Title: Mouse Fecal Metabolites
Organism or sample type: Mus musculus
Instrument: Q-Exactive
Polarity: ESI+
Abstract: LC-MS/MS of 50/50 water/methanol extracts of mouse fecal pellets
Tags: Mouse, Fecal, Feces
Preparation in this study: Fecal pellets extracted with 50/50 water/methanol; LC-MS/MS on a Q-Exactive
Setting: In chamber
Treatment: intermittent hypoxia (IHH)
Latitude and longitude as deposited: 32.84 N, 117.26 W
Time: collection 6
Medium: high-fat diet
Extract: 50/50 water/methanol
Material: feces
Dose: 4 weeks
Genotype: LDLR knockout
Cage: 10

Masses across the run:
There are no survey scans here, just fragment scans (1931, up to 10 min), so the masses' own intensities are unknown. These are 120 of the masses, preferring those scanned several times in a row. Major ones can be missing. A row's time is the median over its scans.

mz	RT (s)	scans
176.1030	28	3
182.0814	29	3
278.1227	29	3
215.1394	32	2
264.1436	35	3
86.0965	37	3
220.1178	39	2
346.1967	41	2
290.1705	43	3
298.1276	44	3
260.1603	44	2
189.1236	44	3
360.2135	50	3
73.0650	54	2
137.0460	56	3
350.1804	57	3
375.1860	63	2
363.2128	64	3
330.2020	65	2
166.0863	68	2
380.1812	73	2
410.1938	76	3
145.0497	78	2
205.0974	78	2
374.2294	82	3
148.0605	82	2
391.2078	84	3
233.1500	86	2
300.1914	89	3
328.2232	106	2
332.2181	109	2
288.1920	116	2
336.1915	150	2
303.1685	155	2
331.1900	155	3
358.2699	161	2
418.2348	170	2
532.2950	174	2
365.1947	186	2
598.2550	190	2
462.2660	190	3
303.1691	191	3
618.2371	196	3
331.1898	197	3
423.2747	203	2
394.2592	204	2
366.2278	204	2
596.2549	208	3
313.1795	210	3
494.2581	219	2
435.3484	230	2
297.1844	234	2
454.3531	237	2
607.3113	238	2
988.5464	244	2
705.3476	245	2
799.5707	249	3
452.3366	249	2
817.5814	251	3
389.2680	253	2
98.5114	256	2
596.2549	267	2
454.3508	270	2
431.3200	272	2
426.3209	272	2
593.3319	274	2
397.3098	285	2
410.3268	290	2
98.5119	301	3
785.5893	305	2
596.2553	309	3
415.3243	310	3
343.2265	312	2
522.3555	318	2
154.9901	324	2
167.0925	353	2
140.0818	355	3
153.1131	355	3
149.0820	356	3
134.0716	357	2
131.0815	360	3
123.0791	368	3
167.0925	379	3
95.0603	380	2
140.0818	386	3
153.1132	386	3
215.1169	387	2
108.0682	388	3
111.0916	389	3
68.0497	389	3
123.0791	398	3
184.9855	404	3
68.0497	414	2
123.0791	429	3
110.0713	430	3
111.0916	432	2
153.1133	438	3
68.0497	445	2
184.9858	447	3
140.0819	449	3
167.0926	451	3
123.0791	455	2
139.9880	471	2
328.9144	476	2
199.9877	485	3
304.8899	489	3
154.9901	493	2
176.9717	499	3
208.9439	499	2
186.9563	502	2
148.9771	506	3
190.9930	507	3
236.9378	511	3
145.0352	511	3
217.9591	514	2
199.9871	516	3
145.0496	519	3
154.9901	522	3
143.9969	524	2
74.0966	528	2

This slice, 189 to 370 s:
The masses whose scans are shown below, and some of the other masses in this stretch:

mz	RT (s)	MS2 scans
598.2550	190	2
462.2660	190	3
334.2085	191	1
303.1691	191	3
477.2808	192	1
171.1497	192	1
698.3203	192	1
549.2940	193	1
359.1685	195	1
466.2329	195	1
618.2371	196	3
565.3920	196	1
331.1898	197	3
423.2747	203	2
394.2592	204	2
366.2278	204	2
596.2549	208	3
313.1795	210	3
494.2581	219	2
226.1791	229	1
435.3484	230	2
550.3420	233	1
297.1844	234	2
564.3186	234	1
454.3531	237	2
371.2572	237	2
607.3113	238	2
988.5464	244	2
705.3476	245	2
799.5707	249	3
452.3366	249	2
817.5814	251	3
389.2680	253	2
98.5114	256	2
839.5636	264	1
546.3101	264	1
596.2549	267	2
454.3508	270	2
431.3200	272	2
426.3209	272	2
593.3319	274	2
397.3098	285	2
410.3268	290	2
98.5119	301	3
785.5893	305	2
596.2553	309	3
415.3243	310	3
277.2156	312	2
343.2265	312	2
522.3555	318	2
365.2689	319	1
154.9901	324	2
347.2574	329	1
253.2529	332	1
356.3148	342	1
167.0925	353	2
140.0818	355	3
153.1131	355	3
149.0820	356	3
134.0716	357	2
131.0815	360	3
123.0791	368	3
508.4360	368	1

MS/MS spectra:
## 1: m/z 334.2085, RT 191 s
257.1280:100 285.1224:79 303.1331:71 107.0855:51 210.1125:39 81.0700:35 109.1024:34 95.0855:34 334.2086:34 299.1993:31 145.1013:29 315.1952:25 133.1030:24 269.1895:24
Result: Composition C20H29O4+; not identified further. The selected precursor is its M+1 isotope peak.

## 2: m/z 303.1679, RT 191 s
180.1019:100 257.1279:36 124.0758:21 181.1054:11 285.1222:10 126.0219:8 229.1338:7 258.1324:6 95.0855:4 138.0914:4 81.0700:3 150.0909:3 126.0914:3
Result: Best ion formula, uncertain: C17H23N2O3+. A better scan would help confirm this. (p = 0.62).
Fragment ions:
  257.1279 C15H17N2O2+
  229.1338 C14H17N2O+
  180.1019 C10H14NO2+
  124.0758 C7H10NO+
  95.0855 C7H11+

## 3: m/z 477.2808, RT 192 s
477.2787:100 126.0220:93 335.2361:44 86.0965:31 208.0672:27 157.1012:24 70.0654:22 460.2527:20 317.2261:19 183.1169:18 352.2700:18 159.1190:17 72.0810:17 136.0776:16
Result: Losses from the precursor: NH3 to 460.2527. Fragments with one fitting formula: 157.1012 C12H13+, 86.0965 C5H12N+, 72.0810 C4H10N+, 70.0654 C4H8N+. Candidate ion formulas, none certain: C23H45N2O4S2+ 0.31; C26H41N2O4S+ 0.10.

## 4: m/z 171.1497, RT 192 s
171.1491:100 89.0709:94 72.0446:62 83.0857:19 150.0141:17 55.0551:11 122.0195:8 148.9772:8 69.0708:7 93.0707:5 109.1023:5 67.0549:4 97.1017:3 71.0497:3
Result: [M+H]+ of C9H18N2O; best candidate, uncertain: 3-Cyclohexyl-1,1-dimethylurea, CN(C)C(=O)NC1CCCCC1. (p = 0.62).
Candidates for C9H18N2O [M+H]+, with the chance of each:
  3-Cyclohexyl-1,1-dimethylurea, CN(C)C(=O)NC1CCCCC1 (0.62)
  none of these (0.38)
Fragment ions:
  171.1491 C9H19N2O+ (precursor)
  109.1023 C8H13+
  93.0707 C7H9+
  89.0709 C3H9N2O+
  83.0857 C6H11+
  72.0446 C3H6NO+
  69.0708 C5H9+
  67.0549 C5H7+
  55.0551 C4H7+

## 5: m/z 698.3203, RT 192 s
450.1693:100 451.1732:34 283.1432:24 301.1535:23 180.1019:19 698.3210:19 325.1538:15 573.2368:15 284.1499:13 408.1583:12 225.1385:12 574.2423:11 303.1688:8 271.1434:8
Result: Likely formula C35H47N5O8S ([M+H]+, ion C35H48N5O8S+). (p = 0.85). Class: Tetrapyrroles and derivatives.
Fragment ions:
  698.3210 C35H48N5O8S+ (precursor)
  180.1019 C10H14NO2+

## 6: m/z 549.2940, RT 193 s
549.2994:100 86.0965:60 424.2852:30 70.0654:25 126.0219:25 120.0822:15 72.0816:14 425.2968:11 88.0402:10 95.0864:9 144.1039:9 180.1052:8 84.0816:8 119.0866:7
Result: Fragments with one fitting formula: 119.0866 C9H11+, 95.0864 C7H11+, 88.0402 C3H6NO2+, 86.0965 C5H12N+, 84.0816 C5H10N+, 72.0816 C4H10N+, 70.0654 C4H8N+.

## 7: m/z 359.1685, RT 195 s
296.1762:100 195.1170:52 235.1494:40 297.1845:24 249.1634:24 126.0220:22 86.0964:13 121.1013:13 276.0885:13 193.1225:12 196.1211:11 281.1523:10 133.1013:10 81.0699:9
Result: Fragments with one fitting formula: 133.1013 C10H13+, 121.1013 C9H13+, 86.0964 C5H12N+, 81.0699 C6H9+.

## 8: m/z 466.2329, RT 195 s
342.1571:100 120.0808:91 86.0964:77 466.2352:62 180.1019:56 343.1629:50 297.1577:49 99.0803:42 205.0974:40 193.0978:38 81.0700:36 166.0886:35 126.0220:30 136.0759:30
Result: Fragments with one fitting formula: 120.0808 C8H10N+, 86.0964 C5H12N+, 81.0700 C6H9+. Candidate ion formulas, none certain: C26H32N3O5+ 0.31.

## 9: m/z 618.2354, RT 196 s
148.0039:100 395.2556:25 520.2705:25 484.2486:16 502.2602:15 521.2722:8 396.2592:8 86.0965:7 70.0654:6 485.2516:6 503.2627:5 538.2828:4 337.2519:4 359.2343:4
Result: [M+Na]+ of C26H45NO10S2; a weak lead is 3-Sulfocholyltaurine, CC(CCC(=O)NCCS(=O)(=O)O)C1CCC2C3C(O)CC4CC(OS(=O)(=O)O)CCC4(C)C3CC(O)C12C or something close to it. (p = 0.52). Class: Steroids and steroid derivatives.
Candidates for C26H45NO10S2 [M+Na]+, with the chance of each:
  3-Sulfocholyltaurine, CC(CCC(=O)NCCS(=O)(=O)O)C1CCC2C3C(O)CC4CC(OS(=O)(=O)O)CCC4(C)C3CC(O)C12C (0.14)
  CC(CCC(=O)NCCS(=O)(=O)O)C1CCC2C3C(OS(=O)(=O)O)CC4CC(O)CCC4(C)C3CC(O)C12C (0.09)
  CC(CCC(=O)NCCS(=O)(=O)O)C1CCC2C3C(OS(=O)(=O)O)C(O)C4CC(O)CCC4(C)C3CCC12C (0.07)
  none of these (0.70)
Fragment ions:
  538.2828 C26H45NNaO7S+
  520.2705 C26H43NNaO6S+
  86.0965 C5H12N+
  70.0654 C4H8N+

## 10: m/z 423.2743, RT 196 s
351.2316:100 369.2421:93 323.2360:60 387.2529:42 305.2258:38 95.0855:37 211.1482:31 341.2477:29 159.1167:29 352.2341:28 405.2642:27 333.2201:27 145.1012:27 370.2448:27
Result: Losses from the precursor: H2O to 405.2642, 2 H2O to 387.2529, 3 H2O to 369.2421. Fragments with one fitting formula: 159.1167 C12H15+, 145.1012 C11H13+, 95.0855 C7H11+. Candidate ion formulas, none certain: C25H35N4O2+ 0.18.

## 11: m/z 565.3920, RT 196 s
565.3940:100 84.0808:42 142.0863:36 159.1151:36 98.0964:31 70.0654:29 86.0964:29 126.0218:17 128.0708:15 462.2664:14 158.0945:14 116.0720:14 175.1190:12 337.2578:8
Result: Likely Arg-CA, CC(CCC(=O)NC(CCCNC(=N)N)C(=O)O)C1CCC2C3C(O)CC4CC(O)CCC4(C)C3CC(O)C12C or a close isomer (C30H52N4O6, [M+H]+). (p = 0.85). Class: Steroids and steroid derivatives. A better scan would help confirm this.
Fragment ions:
  565.3940 C30H53N4O6+ (precursor)
  175.1190 C6H15N4O2+
  142.0863 C7H12NO2+
  128.0708 C6H10NO2+
  116.0720 C5H10NO2+
  98.0964 C6H12N+
  86.0964 C5H12N+
  84.0808 C5H10N+
  70.0654 C4H8N+

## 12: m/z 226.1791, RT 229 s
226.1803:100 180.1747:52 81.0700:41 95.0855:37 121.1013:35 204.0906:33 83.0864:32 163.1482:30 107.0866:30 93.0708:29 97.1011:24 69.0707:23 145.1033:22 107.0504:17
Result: Composition C13H24NO2+; not identified further. (p = 1.00).
Candidates, with the chance of each:
  13-amino-13-oxotridecanoic acid, NC(=O)CCCCCCCCCCCC(=O)O as [M+H-H2O]+ (in silico) (0.08)
  12-cyanododecanoic acid, N#CCCCCCCCCCCCC(=O)O as [M+H]+ (0.03)
  none of these (0.89)
Fragment ions:
  226.1803 C13H24NO2+ (precursor)
  180.1747 C12H22N+
  163.1482 C12H19+
  121.1013 C9H13+
  107.0866 C8H11+
  107.0504 C7H7O+
  97.1011 C7H13+
  95.0855 C7H11+
  93.0708 C7H9+
  83.0864 C6H11+
  81.0700 C6H9+
  69.0707 C5H9+

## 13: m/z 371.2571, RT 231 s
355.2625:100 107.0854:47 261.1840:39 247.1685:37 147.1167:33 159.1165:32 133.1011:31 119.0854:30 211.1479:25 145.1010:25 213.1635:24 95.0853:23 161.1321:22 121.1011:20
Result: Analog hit: 1,3,12-Trihydroxycholan-24-oic acid | CC(CCC(=O)O)C1CCC2C3CCC4CC(O)CC(O)C4(C)C3CC(O)C12C | [M+H-2H2O]+ | delta -2.0157 | -H2. Ion formula C24H35O3+. Treat the relationship as a lead only.
Fragment ions:
  261.1840 C17H25O2+
  247.1685 C16H23O2+
  213.1635 C16H21+
  211.1479 C16H19+
  161.1321 C12H17+
  159.1165 C12H15+
  147.1167 C11H15+
  145.1010 C11H13+
  133.1011 C10H13+
  121.1011 C9H13+
  119.0854 C9H11+
  107.0854 C8H11+
  95.0853 C7H11+

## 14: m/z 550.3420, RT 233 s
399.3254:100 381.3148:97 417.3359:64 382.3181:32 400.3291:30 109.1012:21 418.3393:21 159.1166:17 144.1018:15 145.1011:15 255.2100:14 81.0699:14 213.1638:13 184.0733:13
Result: Likely formula C27H48O8S ([M+NH4]+, ion C27H52NO8S+). (p = 0.95). Class: Steroids and steroid derivatives.
Candidates for C27H48O8S [M+NH4]+, with the chance of each:
  CC(CCCC(C)(O)COS(=O)(=O)O)C1CCC2C3C(O)CC4CC(O)CCC4(C)C3CC(O)C12C (0.14)
  5b-Cyprinol sulfate, CC(CCCC(CO)COS(=O)(=O)O)C1CCC2C3C(O)CC4CC(O)CCC4(C)C3CC(O)C12C (0.06)
  CC(CO)C(CCC(C)C1CCC2C3C(O)CC4CC(O)CCC4(C)C3CC(O)C12C)OS(=O)(=O)O (in silico) (0.03)
  none of these (0.77)
Fragment ions:
  417.3359 C24H49O3S+
  399.3254 C24H47O2S+
  255.2100 C19H27+
  213.1638 C16H21+
  159.1166 C12H15+
  145.1011 C11H13+
  109.1012 C8H13+
  81.0699 C6H9+

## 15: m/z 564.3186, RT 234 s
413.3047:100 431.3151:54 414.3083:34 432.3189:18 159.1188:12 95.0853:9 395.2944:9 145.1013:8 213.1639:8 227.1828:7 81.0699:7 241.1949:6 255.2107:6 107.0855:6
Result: Likely formula C27H46O9S ([M+NH4]+, ion C27H50NO9S+). (p = 0.98). Class: Steroids and steroid derivatives.
Fragment ions:
  431.3151 C24H47O4S+
  413.3047 C24H45O3S+
  395.2944 C24H43O2S+
  255.2107 C19H27+
  241.1949 C18H25+
  227.1828 C14H27S+
  213.1639 C16H21+
  159.1188 C9H19S+
  145.1013 C11H13+
  107.0855 C8H11+
  95.0853 C7H11+
  81.0699 C6H9+

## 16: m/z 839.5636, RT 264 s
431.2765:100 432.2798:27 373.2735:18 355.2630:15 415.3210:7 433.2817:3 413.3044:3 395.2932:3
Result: Composition C48H80NaO10+; not identified further. (p = 1.00) Class: Steroids and steroid derivatives.

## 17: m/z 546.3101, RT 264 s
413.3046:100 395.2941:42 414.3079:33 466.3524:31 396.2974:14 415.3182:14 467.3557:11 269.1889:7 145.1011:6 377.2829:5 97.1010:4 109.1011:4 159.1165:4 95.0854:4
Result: Composition C27H48NO8S+; not identified further. (p = 0.97). Class: Steroids and steroid derivatives.
Fragment ions:
  466.3524 C27H48NO5+
  413.3046 C24H45O3S+
  269.1889 C19H25O+
  145.1011 C11H13+
  97.1010 C7H13+

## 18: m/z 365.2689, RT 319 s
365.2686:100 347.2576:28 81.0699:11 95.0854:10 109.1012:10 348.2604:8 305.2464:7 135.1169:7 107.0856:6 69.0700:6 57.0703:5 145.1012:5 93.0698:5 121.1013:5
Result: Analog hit: FA 20:4;O | [M+H]+ | delta +44.0262 | +C2H4O. Ion C22H37O4+, neutral C22H36O4. Treat the relationship as a lead only.
Fragment ions:
  365.2686 C22H37O4+ (precursor)
  347.2576 C22H35O3+
  145.1012 C11H13+
  135.1169 C10H15+
  121.1013 C9H13+
  109.1012 C8H13+
  107.0856 C8H11+
  95.0854 C7H11+
  93.0698 C7H9+
  81.0699 C6H9+
  69.0700 C5H9+
  57.0703 C4H9+

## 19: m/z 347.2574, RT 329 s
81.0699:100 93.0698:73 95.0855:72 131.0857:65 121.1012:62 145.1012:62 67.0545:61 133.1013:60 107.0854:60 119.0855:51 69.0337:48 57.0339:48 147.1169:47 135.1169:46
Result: Composition C22H35O3+; not identified further. (p = 1.00).
Fragment ions:
  147.1169 C11H15+
  145.1012 C11H13+
  135.1169 C10H15+
  133.1013 C10H13+
  131.0857 C10H11+
  121.1012 C9H13+
  119.0855 C9H11+
  107.0854 C8H11+
  95.0855 C7H11+
  93.0698 C7H9+
  81.0699 C6H9+
  69.0337 C4H5O+
  67.0545 C5H7+
  57.0339 C3H5O+

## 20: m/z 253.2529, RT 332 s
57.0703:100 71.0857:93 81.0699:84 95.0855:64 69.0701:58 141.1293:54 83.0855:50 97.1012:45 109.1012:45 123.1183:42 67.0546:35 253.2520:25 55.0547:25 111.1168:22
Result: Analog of FA 18:1; mass difference -30.0106, -CH2O. That gives C17H32O ([M+H]+). The scaffold is a hypothesis.
Fragment ions:
  253.2520 C17H33O+ (precursor)
  111.1168 C8H15+
  109.1012 C8H13+
  97.1012 C7H13+
  95.0855 C7H11+
  83.0855 C6H11+
  81.0699 C6H9+
  71.0857 C5H11+
  69.0701 C5H9+
  67.0546 C5H7+
  57.0703 C4H9+
  55.0547 C4H7+

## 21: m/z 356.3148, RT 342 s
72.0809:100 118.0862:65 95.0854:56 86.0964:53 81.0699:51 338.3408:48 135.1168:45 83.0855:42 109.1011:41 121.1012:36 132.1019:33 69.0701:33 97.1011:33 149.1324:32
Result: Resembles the [M+H]+ spectrum of Leu-C16:0 (CCCCCCCCCCCCCCCC(=O)NC(CC(C)C)C(=O)O, m/z 370.3316); the precursor differs by -CH2. So [M+H]+ of C21H41NO3. Treat the relationship as a lead only.
Fragment ions:
  149.1324 C11H17+
  135.1168 C10H15+
  132.1019 C6H14NO2+
  121.1012 C9H13+
  118.0862 C5H12NO2+
  109.1011 C8H13+
  97.1011 C7H13+
  95.0854 C7H11+
  86.0964 C5H12N+
  83.0855 C6H11+
  81.0699 C6H9+
  72.0809 C4H10N+
  69.0701 C5H9+

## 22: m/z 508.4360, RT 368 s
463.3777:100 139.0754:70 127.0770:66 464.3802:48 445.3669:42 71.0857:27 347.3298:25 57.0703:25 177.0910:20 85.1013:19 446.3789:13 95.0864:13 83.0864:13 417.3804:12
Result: Composition C31H58NO4+; not identified further. (p = 0.98).
Fragment ions:
  463.3777 C29H51O4+
  445.3669 C29H49O3+
  347.3298 C24H43O+
  177.0910 C11H13O2+
  139.0754 C8H11O2+
  95.0864 C7H11+
  85.1013 C6H13+
  83.0864 C6H11+
  71.0857 C5H11+
  57.0703 C4H9+

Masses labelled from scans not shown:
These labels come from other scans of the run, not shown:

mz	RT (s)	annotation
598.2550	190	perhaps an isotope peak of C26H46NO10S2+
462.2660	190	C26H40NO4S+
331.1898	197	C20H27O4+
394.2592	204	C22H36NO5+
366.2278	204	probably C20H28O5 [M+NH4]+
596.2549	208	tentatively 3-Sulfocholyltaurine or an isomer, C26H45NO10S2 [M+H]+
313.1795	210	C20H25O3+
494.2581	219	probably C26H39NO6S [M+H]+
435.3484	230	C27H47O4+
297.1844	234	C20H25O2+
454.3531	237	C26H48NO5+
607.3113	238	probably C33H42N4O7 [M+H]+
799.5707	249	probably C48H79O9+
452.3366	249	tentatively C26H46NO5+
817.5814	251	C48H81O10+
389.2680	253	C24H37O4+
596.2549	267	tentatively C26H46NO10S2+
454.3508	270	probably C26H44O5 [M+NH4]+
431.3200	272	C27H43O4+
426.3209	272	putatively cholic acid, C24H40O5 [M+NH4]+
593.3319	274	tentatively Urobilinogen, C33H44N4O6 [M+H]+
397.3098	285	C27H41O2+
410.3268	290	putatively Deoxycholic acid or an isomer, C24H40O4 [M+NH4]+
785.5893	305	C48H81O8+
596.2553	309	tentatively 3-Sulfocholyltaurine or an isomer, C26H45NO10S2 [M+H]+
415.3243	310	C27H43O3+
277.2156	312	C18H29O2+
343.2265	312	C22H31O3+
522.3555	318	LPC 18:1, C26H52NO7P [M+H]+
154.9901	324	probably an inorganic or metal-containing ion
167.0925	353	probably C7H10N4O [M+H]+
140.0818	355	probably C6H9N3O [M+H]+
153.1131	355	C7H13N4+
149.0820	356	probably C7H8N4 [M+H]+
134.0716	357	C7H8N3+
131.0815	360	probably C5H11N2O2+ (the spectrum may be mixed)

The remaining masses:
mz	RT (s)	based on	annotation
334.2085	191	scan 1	perhaps an isotope peak of C20H29O4+
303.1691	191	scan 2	tentatively C17H23N2O3+
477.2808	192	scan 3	unassigned
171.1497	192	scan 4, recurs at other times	tentatively 3-Cyclohexyl-1,1-dimethylurea, C9H18N2O [M+H]+ (perhaps background, or a peak's tail)
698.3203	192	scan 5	probably C35H47N5O8S [M+H]+
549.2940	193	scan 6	unassigned
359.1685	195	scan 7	unassigned
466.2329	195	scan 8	unassigned
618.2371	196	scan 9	tentatively 3-Sulfocholyltaurine or an isomer, C26H45NO10S2 [M+Na]+
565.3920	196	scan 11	likely Arg-CA or an isomer, C30H52N4O6 [M+H]+
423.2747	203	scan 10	unassigned
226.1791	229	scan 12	C13H24NO2+
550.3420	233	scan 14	probably C27H48O8S [M+NH4]+
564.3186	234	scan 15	probably C27H46O9S [M+NH4]+
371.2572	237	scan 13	C24H35O3+
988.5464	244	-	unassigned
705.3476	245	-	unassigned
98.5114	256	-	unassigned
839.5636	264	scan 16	C48H80NaO10+
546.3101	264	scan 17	C27H48NO8S+
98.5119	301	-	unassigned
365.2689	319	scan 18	probably C22H36O4 [M+H]+
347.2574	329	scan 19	C22H35O3+
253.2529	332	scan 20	probably C17H32O [M+H]+
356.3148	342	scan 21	probably C21H41NO3 [M+H]+
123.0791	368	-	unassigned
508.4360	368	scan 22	C31H58NO4+